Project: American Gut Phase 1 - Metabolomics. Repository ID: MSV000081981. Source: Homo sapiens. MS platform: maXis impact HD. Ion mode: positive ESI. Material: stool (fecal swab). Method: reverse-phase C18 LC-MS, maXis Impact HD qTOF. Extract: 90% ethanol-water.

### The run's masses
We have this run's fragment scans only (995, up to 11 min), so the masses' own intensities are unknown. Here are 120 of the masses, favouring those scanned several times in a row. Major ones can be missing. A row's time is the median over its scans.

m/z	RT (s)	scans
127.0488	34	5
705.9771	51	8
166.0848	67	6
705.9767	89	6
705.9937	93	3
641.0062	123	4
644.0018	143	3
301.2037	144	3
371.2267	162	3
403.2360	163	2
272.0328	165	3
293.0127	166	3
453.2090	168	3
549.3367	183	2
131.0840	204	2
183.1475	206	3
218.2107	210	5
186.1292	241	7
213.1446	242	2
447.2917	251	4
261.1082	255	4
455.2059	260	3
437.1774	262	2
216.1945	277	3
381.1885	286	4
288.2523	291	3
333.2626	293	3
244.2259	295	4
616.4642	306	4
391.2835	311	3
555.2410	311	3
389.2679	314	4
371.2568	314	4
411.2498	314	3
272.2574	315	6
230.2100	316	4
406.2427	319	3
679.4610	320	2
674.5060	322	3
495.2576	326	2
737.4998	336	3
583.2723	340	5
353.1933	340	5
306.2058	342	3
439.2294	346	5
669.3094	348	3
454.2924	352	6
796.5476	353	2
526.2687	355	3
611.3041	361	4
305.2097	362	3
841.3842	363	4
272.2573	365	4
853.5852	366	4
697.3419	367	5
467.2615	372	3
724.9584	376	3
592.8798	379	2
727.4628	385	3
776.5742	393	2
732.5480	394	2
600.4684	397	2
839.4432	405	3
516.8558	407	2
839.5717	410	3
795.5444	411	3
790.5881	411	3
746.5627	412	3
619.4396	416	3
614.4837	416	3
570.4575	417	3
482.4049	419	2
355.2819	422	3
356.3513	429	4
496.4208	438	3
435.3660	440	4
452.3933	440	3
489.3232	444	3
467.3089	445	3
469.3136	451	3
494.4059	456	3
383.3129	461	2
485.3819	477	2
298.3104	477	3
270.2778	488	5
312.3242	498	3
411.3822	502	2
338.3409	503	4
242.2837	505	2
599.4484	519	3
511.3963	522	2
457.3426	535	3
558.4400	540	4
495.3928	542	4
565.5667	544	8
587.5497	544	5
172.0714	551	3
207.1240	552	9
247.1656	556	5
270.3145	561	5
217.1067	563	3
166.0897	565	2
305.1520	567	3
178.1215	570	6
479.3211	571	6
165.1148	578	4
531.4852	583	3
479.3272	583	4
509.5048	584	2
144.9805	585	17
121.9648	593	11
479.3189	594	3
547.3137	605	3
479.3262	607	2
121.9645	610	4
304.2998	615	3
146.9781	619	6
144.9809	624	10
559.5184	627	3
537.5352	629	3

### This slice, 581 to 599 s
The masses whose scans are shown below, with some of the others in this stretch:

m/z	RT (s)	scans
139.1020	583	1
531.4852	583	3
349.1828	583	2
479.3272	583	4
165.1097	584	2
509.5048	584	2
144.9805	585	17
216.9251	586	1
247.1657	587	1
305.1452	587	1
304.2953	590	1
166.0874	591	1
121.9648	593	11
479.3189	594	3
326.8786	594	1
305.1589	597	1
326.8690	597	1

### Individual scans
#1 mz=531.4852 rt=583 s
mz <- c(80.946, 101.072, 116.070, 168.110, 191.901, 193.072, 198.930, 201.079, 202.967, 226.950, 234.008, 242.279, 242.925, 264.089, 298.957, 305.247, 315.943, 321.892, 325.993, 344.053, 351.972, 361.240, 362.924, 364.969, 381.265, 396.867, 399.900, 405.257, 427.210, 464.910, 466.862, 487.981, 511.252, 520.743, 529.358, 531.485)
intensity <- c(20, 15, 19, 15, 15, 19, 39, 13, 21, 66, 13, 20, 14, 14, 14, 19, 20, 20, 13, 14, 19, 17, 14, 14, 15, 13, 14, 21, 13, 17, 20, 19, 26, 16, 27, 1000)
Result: Ion formula probably C32H64N2NaO2+. This ion alone may not settle the call.

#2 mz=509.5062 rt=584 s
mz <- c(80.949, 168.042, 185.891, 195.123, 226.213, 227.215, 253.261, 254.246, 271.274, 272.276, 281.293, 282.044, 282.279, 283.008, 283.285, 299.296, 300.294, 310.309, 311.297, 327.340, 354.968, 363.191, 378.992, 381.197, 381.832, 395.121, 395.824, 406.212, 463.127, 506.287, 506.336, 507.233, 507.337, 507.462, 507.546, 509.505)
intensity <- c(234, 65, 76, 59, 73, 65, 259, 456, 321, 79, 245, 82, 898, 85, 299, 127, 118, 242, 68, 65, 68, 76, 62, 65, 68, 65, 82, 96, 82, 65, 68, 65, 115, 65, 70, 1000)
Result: Ion formula probably C32H65N2O2+. This scan alone may not settle the call.
Chance of each structure for C32H64N2O2 [M+H]+:
N-[2-(tetradecanoylamino)ethyl]hexadecanamide, CCCCCCCCCCCCCCCC(=O)NCCNC(=O)CCCCCCCCCCCCC 11%
N-[4-(tetradecanoylamino)butyl]tetradecanamide, CCCCCCCCCCCCCC(=O)NCCCCNC(=O)CCCCCCCCCCCCC 3%
something else 86%
Peaks:
m/z 509.505 C32H65N2O2+ (precursor)
m/z 310.309 C20H40NO+
m/z 299.296 C19H39O2+
m/z 282.279 C18H36NO+
m/z 281.293 C18H37N2+
m/z 271.274 C16H35N2O+

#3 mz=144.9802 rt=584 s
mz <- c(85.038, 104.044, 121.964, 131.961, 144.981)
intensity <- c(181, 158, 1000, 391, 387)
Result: Likely inorganic or metal-containing ion. This scan alone may not settle the call.

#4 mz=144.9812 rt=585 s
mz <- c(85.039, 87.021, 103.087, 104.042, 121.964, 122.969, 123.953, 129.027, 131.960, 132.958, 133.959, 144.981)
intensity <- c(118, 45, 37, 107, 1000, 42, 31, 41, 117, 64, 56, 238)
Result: Ion formula probably C2H7ClO3P+. This scan alone may not settle the call. Much of the strong signal is not assigned to this ion.

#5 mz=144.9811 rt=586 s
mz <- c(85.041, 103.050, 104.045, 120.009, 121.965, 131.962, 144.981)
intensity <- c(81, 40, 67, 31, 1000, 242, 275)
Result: Ion formula probably C2H7ClO3P+. This scan alone may not settle the call. Much of the strong signal is not assigned to this ion.

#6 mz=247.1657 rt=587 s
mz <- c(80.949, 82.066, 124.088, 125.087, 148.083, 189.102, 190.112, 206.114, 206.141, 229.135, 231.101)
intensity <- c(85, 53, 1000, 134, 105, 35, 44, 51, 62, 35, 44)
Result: Ion formula probably C12H19N6+. This scan alone may not settle the call.
Peaks:
m/z 124.088 C6H10N3+
m/z 82.066 C5H8N+

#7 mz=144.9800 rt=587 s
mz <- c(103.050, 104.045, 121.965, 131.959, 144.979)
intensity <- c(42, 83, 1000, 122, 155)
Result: Likely inorganic or metal-containing ion.

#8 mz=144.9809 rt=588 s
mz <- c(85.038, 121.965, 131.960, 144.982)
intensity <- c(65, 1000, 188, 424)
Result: Ion formula probably C2H7ClO3P+. This scan alone may not settle the call. Much of the strong signal is not assigned to this ion.

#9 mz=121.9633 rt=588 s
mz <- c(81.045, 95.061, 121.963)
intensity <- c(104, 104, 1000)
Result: Likely inorganic or metal-containing ion. This scan alone may not settle the call.

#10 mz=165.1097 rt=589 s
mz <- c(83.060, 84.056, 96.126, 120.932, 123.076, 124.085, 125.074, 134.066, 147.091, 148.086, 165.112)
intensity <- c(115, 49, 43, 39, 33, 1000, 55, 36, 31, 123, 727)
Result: Low-mass fragments fit 83.060 C4H7N2+.

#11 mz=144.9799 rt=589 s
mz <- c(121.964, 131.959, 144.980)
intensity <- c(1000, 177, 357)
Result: Likely inorganic or metal-containing ion.

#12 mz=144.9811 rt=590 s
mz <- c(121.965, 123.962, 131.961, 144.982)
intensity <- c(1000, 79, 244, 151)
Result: Likely inorganic or metal-containing ion.

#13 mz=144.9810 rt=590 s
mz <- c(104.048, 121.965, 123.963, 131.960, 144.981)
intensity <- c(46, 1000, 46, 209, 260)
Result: Likely inorganic or metal-containing ion.

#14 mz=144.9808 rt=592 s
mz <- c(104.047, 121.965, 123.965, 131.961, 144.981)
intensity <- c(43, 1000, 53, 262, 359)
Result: Likely inorganic or metal-containing ion.

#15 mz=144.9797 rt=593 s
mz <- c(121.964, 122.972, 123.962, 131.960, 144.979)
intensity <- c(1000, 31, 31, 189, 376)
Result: Likely inorganic or metal-containing ion.

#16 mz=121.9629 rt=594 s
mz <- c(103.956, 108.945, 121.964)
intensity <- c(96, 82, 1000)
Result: Likely inorganic or metal-containing ion. This scan alone may not settle the call.

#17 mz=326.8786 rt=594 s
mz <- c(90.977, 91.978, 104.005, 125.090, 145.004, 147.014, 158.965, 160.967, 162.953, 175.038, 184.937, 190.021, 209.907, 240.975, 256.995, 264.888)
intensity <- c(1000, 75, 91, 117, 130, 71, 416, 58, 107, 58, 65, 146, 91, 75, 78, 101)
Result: Likely inorganic or metal-containing ion.

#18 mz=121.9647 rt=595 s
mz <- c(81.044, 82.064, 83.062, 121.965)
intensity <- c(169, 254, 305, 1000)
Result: Likely inorganic or metal-containing ion. This scan alone may not settle the call.

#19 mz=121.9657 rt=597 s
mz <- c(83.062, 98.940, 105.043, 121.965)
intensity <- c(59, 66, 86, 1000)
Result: Likely inorganic or metal-containing ion. This scan alone may not settle the call.

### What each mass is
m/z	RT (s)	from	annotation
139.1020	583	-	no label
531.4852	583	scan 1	tentatively C32H64N2NaO2+
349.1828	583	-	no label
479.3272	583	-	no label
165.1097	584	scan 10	no label
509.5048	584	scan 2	tentatively C32H65N2O2+
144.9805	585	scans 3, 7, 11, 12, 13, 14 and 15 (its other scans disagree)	probably an inorganic or metal-containing ion
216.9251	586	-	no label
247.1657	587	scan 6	tentatively C12H19N6+
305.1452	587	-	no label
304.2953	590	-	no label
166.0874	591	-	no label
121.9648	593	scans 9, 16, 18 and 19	probably an inorganic or metal-containing ion
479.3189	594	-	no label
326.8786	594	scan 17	probably an inorganic or metal-containing ion
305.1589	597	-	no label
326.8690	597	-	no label